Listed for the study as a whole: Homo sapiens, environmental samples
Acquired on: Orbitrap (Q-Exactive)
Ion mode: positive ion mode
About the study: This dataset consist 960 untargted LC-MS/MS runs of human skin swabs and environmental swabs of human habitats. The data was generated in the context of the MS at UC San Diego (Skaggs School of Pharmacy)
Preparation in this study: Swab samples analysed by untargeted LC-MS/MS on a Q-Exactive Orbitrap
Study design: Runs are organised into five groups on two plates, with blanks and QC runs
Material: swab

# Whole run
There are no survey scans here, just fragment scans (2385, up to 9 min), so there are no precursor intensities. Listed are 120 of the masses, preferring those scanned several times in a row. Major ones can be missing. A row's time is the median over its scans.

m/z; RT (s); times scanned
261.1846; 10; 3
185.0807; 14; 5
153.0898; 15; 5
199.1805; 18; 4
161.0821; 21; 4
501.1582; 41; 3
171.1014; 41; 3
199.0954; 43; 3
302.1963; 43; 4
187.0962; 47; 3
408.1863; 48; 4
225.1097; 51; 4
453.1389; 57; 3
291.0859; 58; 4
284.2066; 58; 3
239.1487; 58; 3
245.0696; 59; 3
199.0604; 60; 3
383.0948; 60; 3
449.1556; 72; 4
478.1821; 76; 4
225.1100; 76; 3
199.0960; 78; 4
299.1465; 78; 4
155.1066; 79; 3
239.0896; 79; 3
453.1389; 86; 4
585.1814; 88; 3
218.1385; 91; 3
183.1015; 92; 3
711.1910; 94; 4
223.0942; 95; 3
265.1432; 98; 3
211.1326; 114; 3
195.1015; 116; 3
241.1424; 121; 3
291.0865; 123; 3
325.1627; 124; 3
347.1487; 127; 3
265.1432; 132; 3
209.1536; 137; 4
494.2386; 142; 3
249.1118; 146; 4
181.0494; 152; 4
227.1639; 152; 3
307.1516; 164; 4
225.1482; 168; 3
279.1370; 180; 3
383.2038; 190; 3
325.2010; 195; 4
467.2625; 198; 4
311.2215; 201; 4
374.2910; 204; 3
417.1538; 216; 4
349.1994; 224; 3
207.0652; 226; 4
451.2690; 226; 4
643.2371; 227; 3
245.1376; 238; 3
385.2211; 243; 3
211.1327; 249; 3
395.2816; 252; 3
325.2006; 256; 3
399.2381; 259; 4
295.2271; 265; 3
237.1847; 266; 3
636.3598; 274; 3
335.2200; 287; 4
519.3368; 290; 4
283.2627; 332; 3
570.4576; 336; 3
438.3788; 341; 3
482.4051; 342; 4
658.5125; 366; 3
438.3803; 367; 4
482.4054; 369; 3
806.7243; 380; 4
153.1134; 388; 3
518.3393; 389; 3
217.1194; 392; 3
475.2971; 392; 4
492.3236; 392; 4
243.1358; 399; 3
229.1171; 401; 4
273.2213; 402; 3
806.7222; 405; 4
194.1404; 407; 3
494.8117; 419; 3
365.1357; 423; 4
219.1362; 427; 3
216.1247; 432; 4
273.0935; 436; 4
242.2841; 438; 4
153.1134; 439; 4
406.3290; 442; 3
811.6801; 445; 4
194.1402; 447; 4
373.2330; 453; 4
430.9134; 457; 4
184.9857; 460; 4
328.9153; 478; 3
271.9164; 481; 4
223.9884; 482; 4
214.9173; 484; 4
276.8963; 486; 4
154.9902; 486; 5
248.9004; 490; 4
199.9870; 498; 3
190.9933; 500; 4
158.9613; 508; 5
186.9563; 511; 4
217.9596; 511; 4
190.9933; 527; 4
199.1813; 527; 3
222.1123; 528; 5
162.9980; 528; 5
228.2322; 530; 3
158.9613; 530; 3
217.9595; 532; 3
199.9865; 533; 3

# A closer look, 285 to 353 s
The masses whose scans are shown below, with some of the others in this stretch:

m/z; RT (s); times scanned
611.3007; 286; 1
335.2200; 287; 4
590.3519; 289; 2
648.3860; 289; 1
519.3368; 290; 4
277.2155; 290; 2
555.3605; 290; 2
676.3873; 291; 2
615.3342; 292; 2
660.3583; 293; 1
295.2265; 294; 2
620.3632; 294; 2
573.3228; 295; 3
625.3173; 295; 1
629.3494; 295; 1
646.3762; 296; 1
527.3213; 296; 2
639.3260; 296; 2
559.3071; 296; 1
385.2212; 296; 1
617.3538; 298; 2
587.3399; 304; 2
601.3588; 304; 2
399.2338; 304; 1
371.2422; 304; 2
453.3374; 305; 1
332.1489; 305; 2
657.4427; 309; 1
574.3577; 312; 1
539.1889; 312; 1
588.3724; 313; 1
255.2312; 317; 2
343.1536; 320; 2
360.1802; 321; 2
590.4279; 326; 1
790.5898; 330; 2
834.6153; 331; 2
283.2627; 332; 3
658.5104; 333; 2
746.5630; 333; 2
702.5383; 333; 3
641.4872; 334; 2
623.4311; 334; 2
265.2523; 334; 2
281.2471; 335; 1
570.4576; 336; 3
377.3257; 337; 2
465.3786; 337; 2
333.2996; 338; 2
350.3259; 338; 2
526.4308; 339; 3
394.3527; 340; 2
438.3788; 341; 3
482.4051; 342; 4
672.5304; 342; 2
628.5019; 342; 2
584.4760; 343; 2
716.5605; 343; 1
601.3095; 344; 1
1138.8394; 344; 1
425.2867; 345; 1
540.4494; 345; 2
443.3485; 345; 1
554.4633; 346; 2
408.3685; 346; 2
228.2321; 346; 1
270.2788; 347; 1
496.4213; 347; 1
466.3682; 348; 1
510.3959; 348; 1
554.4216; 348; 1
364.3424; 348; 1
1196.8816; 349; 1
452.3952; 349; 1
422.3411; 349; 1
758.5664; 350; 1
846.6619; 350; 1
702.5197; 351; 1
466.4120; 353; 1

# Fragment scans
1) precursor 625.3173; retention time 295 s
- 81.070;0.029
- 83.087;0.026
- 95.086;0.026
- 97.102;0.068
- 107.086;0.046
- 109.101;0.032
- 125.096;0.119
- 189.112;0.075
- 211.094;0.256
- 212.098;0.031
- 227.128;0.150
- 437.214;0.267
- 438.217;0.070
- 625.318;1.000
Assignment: Tentative composition C30H50NaO12+.
Peaks: 625.318 precursor | 437.214 C21H34NaO8+ loss of C9H16O4 | 227.128 C12H19O4+ | 211.094 C9H16NaO4+ | 189.112 C9H17O4+ | 109.101 C8H13+ | 107.086 C8H11+ | 97.102 C7H13+ | 95.086 C7H11+ | 81.070 C6H9+

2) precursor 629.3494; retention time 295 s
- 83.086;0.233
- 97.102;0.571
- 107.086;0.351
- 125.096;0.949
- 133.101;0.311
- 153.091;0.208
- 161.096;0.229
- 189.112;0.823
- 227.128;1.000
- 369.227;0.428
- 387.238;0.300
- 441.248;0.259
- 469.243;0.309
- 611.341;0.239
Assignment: Candidate ion formulas, none certain: C30H54NaO12+, score 0.34. Precursor loses H2O to 611.341. By mass alone: 107.086 C8H11+, 97.102 C7H13+, 83.086 C6H11+.

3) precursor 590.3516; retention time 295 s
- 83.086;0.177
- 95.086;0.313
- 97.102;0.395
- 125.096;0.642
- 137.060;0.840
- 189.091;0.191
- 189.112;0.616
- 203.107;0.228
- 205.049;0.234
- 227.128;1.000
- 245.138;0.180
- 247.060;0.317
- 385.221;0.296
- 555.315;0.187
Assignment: Tentative composition C29H52NO11+.
Peaks: 555.315 C29H47O10+ loss of H2O + NH3 | 385.221 C20H33O7+ | 247.060 C13H11O5+ | 245.138 C12H21O5+ | 227.128 C12H19O4+ | 205.049 C11H9O4+ | 203.107 C13H15O2+ | 189.112 C9H17O4+ | 189.091 C12H13O2+ | 137.060 C8H9O2+ | 97.102 C7H13+ | 95.086 C7H11+ | 83.086 C6H11+

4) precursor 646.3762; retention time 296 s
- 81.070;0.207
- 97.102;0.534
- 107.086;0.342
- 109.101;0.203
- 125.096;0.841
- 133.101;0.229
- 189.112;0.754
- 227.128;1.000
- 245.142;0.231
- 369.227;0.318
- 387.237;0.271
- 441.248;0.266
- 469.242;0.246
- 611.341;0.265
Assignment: Candidate ion formulas, none certain: C36H56NO7S+, score 0.14; C30H57NNaO12+, score 0.09. Precursor loses H2O + NH3 to 611.341. By mass alone: 109.101 C8H13+, 107.086 C8H11+, 97.102 C7H13+, 81.070 C6H9+.

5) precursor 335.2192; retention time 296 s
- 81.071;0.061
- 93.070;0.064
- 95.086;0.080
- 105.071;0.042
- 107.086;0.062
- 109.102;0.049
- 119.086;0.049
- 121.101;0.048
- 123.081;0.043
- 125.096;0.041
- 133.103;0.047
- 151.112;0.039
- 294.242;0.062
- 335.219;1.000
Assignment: Tentatively the lipid FA 18:2;O2 (C18H32O4, [M+Na]+).
Peaks: 335.219 precursor | 151.112 C10H15O+ loss of C8H17NaO3 | 119.086 C9H11+ | 109.102 C8H13+ | 107.086 C8H11+ | 95.086 C7H11+ | 93.070 C7H9+

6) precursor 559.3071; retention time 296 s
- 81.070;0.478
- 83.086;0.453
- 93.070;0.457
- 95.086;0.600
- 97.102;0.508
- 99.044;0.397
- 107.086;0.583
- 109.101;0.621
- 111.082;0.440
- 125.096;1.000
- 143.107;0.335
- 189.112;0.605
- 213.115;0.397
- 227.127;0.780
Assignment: Candidate ion formulas, none certain: C23H47N2O13+, score 0.20. By mass alone: 143.107 C8H15O2+, 109.101 C8H13+, 107.086 C8H11+, 99.044 C5H7O2+, 97.102 C7H13+, 95.086 C7H11+, 93.070 C7H9+, 83.086 C6H11+, 81.070 C6H9+.

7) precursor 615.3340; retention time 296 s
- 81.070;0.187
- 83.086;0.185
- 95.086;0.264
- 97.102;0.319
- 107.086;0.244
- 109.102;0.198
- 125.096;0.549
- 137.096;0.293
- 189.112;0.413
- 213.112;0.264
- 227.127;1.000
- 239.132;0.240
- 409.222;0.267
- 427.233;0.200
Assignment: By mass alone: 137.096 C9H13O+, 109.102 C8H13+, 107.086 C8H11+, 97.102 C7H13+, 95.086 C7H11+, 83.086 C6H11+, 81.070 C6H9+.

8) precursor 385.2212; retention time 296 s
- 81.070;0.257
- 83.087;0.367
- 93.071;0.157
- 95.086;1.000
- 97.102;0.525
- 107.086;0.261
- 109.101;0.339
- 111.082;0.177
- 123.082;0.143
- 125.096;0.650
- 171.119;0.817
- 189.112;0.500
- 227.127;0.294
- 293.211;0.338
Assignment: Tentative composition C20H33O7+. This scan alone may not settle the call.
Peaks: 293.211 C18H29O3+ loss of C2H4O4 | 227.127 C12H19O4+ loss of C8H14O3 | 189.112 C9H17O4+ loss of C11H16O3 | 109.101 C8H13+ | 107.086 C8H11+ | 97.102 C7H13+ | 95.086 C7H11+ | 81.070 C6H9+

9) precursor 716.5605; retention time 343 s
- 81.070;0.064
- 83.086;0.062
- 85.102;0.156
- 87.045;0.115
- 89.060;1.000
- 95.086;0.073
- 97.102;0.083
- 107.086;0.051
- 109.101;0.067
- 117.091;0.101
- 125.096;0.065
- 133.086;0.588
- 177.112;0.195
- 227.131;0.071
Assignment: By mass alone: 117.091 C6H13O2+, 109.101 C8H13+, 107.086 C8H11+, 97.102 C7H13+, 95.086 C7H11+, 89.060 C4H9O2+, 87.045 C4H7O2+, 85.102 C6H13+, 83.086 C6H11+, 81.070 C6H9+.

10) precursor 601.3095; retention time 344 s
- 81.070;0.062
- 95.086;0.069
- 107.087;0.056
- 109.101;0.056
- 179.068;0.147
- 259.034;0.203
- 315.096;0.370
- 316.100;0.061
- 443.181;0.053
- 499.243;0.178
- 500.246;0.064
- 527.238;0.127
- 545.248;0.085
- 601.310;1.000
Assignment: Ion C28H51NaO10P+, likely [M+Na]+ of C28H51O10P; structure open. This scan alone may not settle the call.
Peaks: 601.310 precursor | 545.248 C24H43NaO10P+ loss of C4H8 | 527.238 C24H41NaO9P+ loss of C4H10O | 499.243 C23H41NaO8P+ loss of C5H10O2 | 443.181 C19H33NaO8P+ loss of C9H18O2 | 315.096 C12H21NaO6P+ | 259.034 C8H13NaO6P+ | 179.068 C8H12NaO3+ | 109.101 C8H13+ | 95.086 C7H11+ | 81.070 C6H9+

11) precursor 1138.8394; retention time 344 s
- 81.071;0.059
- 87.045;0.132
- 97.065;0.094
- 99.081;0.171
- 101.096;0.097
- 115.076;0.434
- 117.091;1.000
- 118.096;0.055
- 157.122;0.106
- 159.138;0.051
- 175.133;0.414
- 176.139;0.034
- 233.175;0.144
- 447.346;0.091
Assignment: Tentatively CC(O)COC(C)COC(C)COC(C)COC(C)COC(C)COC(C)COC(C)COC(C)COC(C)COC(C)COC(C)COC(C)COC(C)COC(C)COC(C)COC(C)COC(C)COC(C)CO (C57H116O20, [M+NH4]+).
Peaks: 447.346 C28H47O4+ | 233.175 C12H25O4+ | 175.133 C9H19O3+ | 159.138 C9H19O2+ | 157.122 C9H17O2+ | 117.091 C6H13O2+ | 115.076 C6H11O2+ | 101.096 C6H13O+ | 99.081 C6H11O+ | 97.065 C6H9O+ | 87.045 C4H7O2+
Chance of each structure for C57H116O20 [M+NH4]+: 62% CC(O)COC(C)COC(C)COC(C)COC(C)COC(C)COC(C)COC(C)COC(C)COC(C)COC(C)COC(C)COC(C)COC(C)COC(C)COC(C)COC(C)COC(C)COC(C)CO | 38% something else

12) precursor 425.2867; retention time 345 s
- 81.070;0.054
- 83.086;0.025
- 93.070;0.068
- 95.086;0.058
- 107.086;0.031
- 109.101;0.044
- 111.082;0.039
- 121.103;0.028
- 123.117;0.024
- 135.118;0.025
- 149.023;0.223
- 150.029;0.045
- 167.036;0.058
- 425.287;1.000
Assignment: The ion is C22H42NaO6+. This ion alone may not settle the call.

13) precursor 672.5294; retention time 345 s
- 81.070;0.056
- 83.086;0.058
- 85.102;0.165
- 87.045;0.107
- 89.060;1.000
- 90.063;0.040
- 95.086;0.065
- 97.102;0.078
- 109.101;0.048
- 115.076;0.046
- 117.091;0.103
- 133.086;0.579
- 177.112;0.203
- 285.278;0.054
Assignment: By mass alone: 117.091 C6H13O2+, 97.102 C7H13+, 95.086 C7H11+, 89.060 C4H9O2+, 87.045 C4H7O2+, 85.102 C6H13+, 83.086 C6H11+, 81.070 C6H9+.

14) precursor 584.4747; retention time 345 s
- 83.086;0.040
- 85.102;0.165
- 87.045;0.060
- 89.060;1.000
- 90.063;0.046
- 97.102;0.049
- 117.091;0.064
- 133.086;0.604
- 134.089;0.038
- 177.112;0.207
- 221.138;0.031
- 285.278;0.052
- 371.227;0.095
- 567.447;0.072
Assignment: Tentatively CCCCCCCCCCCCCCOCCOCCOCCOCCOCCOCCOCCOCCO or a related isomer (C30H62O9, [M+NH4]+).
Peaks: 567.447 C30H63O9+ loss of NH3 | 371.227 C16H35O9+ | 285.278 C18H37O2+ | 177.112 C8H17O4+ | 117.091 C6H13O2+ | 97.102 C7H13+ | 89.060 C4H9O2+ | 87.045 C4H7O2+ | 85.102 C6H13+

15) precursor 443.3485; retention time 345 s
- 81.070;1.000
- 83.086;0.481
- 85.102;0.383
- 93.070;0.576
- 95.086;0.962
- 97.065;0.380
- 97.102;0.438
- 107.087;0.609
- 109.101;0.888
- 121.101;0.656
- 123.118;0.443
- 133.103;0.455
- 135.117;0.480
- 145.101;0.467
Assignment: Candidate ion formulas, none certain: C24H47N2O5+, score 0.19. By mass alone: 145.101 C11H13+, 135.117 C10H15+, 109.101 C8H13+, 97.102 C7H13+, 97.065 C6H9O+, 95.086 C7H11+, 93.070 C7H9+, 85.102 C6H13+, 83.086 C6H11+, 81.070 C6H9+.

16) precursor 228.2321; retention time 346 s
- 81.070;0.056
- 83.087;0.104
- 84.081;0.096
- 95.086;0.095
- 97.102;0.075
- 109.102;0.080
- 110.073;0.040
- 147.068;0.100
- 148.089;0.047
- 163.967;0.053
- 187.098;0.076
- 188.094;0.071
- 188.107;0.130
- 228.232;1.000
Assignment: Tentative composition C14H30NO+.

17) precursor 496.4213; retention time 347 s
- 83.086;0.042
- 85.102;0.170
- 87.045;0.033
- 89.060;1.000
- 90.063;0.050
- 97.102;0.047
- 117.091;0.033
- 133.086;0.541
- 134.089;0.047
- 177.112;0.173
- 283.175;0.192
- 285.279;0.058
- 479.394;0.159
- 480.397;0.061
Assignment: Ion C26H58NO7+, likely [M+NH4]+ of C26H54O7; structure open. This scan alone may not settle the call.
Peaks: 479.394 C26H55O7+ loss of NH3 | 283.175 C12H27O7+ | 97.102 C7H13+ | 85.102 C6H13+ | 83.086 C6H11+
Chance of each structure for C26H54O7 [M+NH4]+: 28% 3,6,9,12,15,18-Hexaoxadotriacontan-1-ol, CCCCCCCCCCCCCCOCCOCCOCCOCCOCCOCCO | 5% CCCCCCCCCCCCC(C)OCCOCCOCCOCCOCCOCCO (in silico) | 67% something else

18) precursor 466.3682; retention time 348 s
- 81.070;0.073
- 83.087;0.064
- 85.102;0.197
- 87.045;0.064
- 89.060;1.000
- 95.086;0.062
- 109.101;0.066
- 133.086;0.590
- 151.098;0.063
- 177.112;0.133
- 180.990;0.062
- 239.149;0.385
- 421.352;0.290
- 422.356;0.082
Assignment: By mass alone: 109.101 C8H13+, 95.086 C7H11+, 89.060 C4H9O2+, 87.045 C4H7O2+, 85.102 C6H13+, 81.070 C6H9+.

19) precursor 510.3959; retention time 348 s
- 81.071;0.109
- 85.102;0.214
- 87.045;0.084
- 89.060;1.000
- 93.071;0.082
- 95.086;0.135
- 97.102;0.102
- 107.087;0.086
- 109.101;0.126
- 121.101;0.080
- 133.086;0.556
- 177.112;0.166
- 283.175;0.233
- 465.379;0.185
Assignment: By mass alone: 109.101 C8H13+, 97.102 C7H13+, 95.086 C7H11+, 93.071 C7H9+, 89.060 C4H9O2+, 87.045 C4H7O2+, 85.102 C6H13+.

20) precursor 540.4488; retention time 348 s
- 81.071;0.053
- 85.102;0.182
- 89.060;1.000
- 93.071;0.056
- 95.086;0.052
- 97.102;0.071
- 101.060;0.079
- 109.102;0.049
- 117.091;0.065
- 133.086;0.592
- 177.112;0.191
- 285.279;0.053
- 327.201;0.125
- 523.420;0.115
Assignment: Tentatively CCCCCCCCCCCCCCOCCOCCOCCOCCOCCOCCOCCO or a related isomer (C28H58O8, [M+NH4]+).
Peaks: 523.420 C28H59O8+ loss of NH3 | 327.201 C14H31O8+ | 285.279 C18H37O2+ | 117.091 C6H13O2+ | 109.102 C8H13+ | 101.060 C5H9O2+ | 97.102 C7H13+ | 95.086 C7H11+ | 85.102 C6H13+ | 81.071 C6H9+

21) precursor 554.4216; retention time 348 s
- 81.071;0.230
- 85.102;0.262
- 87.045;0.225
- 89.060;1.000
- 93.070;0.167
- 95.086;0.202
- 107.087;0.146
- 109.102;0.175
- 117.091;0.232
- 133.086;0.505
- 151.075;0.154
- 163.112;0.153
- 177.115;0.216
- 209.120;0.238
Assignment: By mass alone: 163.112 C11H15O+, 117.091 C6H13O2+, 109.102 C8H13+, 95.086 C7H11+, 93.070 C7H9+, 89.060 C4H9O2+, 87.045 C4H7O2+, 85.102 C6H13+, 81.071 C6H9+.

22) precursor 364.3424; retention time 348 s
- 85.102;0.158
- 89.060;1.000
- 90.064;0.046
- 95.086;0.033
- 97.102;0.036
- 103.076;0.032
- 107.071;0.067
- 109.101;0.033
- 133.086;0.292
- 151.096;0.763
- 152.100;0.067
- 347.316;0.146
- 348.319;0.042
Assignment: Tentatively 2-[2-(2-tetradecoxyethoxy)ethoxy]ethanol, CCCCCCCCCCCCCCOCCOCCOCCO or a related isomer (C20H42O4, [M+NH4]+). Class: Organooxygen compounds.
Peaks: 347.316 C20H43O4+ loss of NH3 | 151.096 C6H15O4+ | 107.071 C4H11O3+ | 85.102 C6H13+

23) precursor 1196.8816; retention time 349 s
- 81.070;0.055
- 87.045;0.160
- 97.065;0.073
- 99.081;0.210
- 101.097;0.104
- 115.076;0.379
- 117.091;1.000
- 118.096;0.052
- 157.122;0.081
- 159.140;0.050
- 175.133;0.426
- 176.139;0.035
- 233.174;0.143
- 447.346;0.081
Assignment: Tentatively CC(O)COC(C)COC(C)COC(C)COC(C)COC(C)COC(C)COC(C)COC(C)COC(C)COC(C)COC(C)COC(C)COC(C)COC(C)COC(C)COC(C)COC(C)COC(C)COC(C)CO (C60H122O21, [M+NH4]+).
Peaks: 447.346 C28H47O4+ | 233.174 C12H25O4+ | 175.133 C9H19O3+ | 157.122 C9H17O2+ | 117.091 C6H13O2+ | 115.076 C6H11O2+ | 101.097 C6H13O+ | 99.081 C6H11O+ | 97.065 C6H9O+ | 87.045 C4H7O2+ | 81.070 C6H9+
Chance of each structure for C60H122O21 [M+NH4]+: 66% CC(O)COC(C)COC(C)COC(C)COC(C)COC(C)COC(C)COC(C)COC(C)COC(C)COC(C)COC(C)COC(C)COC(C)COC(C)COC(C)COC(C)COC(C)COC(C)COC(C)CO | 34% something else

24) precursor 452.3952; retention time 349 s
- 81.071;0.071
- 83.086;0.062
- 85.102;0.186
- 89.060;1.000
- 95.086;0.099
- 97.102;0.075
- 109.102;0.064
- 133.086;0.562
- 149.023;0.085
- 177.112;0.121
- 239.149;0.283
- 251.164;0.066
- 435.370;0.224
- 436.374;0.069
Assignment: Tentatively CCCCCCCCCCCCCCOCCOCCOCCOCCOCCO or a related isomer (C24H50O6, [M+NH4]+).
Peaks: 435.370 C24H51O6+ loss of NH3 | 239.149 C10H23O6+ | 109.102 C8H13+ | 97.102 C7H13+ | 95.086 C7H11+ | 85.102 C6H13+ | 83.086 C6H11+ | 81.071 C6H9+

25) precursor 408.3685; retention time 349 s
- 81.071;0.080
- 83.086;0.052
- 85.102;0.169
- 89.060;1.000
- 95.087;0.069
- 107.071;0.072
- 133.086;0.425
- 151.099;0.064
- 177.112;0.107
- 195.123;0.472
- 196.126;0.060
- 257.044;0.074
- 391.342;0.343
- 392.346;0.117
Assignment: Tentatively 2-[2-[2-(2-tetradecoxyethoxy)ethoxy]ethoxy]ethanol, CCCCCCCCCCCCCCOCCOCCOCCOCCO or a related isomer (C22H46O5, [M+NH4]+).
Peaks: 391.342 C22H47O5+ loss of NH3 | 195.123 C8H19O5+ | 107.071 C4H11O3+ | 85.102 C6H13+ | 83.086 C6H11+ | 81.071 C6H9+

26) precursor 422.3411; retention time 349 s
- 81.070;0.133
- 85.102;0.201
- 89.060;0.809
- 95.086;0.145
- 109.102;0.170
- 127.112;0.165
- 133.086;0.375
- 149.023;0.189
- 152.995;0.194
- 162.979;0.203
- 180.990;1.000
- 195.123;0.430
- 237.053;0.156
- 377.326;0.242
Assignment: By mass alone: 127.112 C8H15O+, 109.102 C8H13+, 95.086 C7H11+, 89.060 C4H9O2+, 85.102 C6H13+, 81.070 C6H9+.

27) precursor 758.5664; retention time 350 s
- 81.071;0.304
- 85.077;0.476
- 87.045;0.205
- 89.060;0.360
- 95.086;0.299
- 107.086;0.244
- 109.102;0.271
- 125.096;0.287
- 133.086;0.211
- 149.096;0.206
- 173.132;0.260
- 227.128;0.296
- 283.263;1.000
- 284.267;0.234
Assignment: Tentative composition C39H81O13+. What was isolated is the M+1 isotope of that ion.

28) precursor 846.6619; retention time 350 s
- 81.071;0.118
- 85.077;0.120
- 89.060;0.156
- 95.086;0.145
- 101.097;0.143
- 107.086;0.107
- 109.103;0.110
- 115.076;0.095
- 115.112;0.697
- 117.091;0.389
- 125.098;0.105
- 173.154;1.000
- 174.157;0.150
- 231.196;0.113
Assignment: By mass alone: 173.154 C10H21O2+, 117.091 C6H13O2+, 115.112 C7H15O+, 115.076 C6H11O2+, 107.086 C8H11+, 101.097 C6H13O+, 95.086 C7H11+, 89.060 C4H9O2+, 85.077 C4H9N2+.

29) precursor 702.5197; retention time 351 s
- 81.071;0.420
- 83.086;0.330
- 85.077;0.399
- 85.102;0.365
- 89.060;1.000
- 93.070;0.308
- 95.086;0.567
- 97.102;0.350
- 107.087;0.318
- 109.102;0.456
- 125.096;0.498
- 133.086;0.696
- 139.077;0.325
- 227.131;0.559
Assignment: By mass alone: 109.102 C8H13+, 97.102 C7H13+, 95.086 C7H11+, 93.070 C7H9+, 89.060 C4H9O2+, 85.102 C6H13+, 83.086 C6H11+, 81.071 C6H9+.

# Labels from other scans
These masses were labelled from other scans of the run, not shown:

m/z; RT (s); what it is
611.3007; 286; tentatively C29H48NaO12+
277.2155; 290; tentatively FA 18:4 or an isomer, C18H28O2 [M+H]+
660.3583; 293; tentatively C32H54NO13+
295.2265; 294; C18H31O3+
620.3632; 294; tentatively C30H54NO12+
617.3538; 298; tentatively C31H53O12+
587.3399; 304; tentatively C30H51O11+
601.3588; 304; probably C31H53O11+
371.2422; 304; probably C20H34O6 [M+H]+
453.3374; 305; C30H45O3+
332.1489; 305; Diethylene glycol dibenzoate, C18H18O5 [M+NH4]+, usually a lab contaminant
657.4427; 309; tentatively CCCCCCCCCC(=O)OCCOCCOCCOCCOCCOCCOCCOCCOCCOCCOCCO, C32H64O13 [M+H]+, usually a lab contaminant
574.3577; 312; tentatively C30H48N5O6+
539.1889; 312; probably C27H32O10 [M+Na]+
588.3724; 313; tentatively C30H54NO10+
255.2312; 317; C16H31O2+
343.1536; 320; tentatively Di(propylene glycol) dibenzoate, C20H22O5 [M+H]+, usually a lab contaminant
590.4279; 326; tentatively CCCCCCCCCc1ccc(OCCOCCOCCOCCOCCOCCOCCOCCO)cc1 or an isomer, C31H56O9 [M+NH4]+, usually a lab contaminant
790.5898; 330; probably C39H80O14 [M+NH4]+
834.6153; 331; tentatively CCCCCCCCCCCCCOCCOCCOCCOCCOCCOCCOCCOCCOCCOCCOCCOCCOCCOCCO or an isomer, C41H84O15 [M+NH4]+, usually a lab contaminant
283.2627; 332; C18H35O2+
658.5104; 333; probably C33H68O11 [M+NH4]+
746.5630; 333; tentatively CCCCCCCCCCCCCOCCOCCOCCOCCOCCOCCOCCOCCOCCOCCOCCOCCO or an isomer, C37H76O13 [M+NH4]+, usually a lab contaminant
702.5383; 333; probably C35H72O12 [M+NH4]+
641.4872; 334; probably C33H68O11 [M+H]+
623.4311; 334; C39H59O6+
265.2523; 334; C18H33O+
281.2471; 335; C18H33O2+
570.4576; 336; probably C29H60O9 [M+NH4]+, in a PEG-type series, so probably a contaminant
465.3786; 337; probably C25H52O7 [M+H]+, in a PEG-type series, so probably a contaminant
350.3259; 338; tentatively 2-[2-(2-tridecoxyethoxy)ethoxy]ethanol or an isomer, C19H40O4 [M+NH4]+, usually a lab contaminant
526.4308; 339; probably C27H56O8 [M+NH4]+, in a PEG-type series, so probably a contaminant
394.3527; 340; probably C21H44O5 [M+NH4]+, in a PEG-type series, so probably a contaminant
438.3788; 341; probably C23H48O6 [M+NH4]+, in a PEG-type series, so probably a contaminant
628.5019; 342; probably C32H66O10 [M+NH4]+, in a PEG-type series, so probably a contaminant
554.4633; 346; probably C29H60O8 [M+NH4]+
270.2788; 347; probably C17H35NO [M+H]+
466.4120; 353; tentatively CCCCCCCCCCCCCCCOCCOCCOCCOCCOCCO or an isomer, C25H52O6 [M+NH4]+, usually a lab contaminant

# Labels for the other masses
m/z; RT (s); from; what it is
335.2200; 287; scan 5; tentatively FA 18:2;O2, C18H32O4 [M+Na]+
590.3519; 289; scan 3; tentatively C29H52NO11+
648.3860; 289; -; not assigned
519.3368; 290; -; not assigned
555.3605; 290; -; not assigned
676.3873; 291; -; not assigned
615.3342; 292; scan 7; not assigned
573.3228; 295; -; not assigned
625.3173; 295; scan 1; tentatively C30H50NaO12+
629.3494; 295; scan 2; not assigned
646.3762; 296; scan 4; not assigned
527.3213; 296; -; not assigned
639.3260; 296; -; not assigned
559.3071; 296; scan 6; not assigned
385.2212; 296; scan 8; tentatively C20H33O7+
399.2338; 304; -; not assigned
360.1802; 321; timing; probably [M+NH4]+ of the molecule that gives 343.1536 (tentatively Di(propylene glycol) dibenzoate), usually a lab contaminant
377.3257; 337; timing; probably [M+H]+ of the molecule that gives 394.3527 (C21H44O5), in a PEG-type series, so probably a contaminant
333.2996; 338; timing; probably [M+H]+ of the molecule that gives 350.3259 (tentatively 2-[2-(2-tridecoxyethoxy)ethoxy]ethanol or an isomer), usually a lab contaminant
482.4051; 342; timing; probably [M+NH4]+ of the molecule that gives 465.3786 (C25H52O7), in a PEG-type series, so probably a contaminant
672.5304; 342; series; probably an ethoxylated polymer, in a series with steps of C2H4O
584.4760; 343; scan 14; tentatively CCCCCCCCCCCCCCOCCOCCOCCOCCOCCOCCOCCOCCO or an isomer, C30H62O9 [M+NH4]+, usually a lab contaminant
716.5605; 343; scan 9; not assigned
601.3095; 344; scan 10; probably C28H51O10P [M+Na]+
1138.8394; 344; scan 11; tentatively CC(O)COC(C)COC(C)COC(C)COC(C)COC(C)COC(C)COC(C)COC(C)COC(C)COC(C)COC(C)COC(C)COC(C)COC(C)COC(C)COC(C)COC(C)COC(C)CO, C57H116O20 [M+NH4]+, usually a lab contaminant
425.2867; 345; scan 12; probably C22H42NaO6+
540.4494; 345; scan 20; tentatively CCCCCCCCCCCCCCOCCOCCOCCOCCOCCOCCOCCO or an isomer, C28H58O8 [M+NH4]+, usually a lab contaminant
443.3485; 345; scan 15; not assigned
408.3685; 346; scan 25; tentatively 2-[2-[2-(2-tetradecoxyethoxy)ethoxy]ethoxy]ethanol or an isomer, C22H46O5 [M+NH4]+, usually a lab contaminant
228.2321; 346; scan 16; tentatively C14H30NO+
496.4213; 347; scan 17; probably C26H54O7 [M+NH4]+, in a PEG-type series, so probably a contaminant
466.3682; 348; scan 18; not assigned
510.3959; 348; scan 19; not assigned
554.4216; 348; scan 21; not assigned
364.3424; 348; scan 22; tentatively 2-[2-(2-tetradecoxyethoxy)ethoxy]ethanol or an isomer, C20H42O4 [M+NH4]+, usually a lab contaminant
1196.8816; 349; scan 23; tentatively CC(O)COC(C)COC(C)COC(C)COC(C)COC(C)COC(C)COC(C)COC(C)COC(C)COC(C)COC(C)COC(C)COC(C)COC(C)COC(C)COC(C)COC(C)COC(C)COC(C)CO, C60H122O21 [M+NH4]+, usually a lab contaminant
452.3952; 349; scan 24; tentatively CCCCCCCCCCCCCCOCCOCCOCCOCCOCCO or an isomer, C24H50O6 [M+NH4]+, usually a lab contaminant
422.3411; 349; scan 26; not assigned
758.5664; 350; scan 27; perhaps an isotope peak of C39H81O13+
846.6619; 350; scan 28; not assigned
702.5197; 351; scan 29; not assigned

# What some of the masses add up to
- At 320 s, 2 masses probably come from one molecule, tentatively Di(propylene glycol) dibenzoate (C20H22O5), usually a lab contaminant: 343.1536 [M+H]+ and 360.1802 [M+NH4]+.
- At 337 s, 2 masses probably come from one molecule, C25H52O7, in a PEG-type series, so probably a contaminant: 465.3786 [M+H]+ and 482.4051 [M+NH4]+.
- At 338 s, 2 masses probably come from one molecule, tentatively 2-[2-(2-tridecoxyethoxy)ethoxy]ethanol or an isomer (C19H40O4), usually a lab contaminant: 350.3259 [M+NH4]+ and 333.2996 [M+H]+.
- At 340 s, 2 masses probably come from one molecule, C21H44O5, in a PEG-type series, so probably a contaminant: 394.3527 [M+NH4]+ and 377.3257 [M+H]+.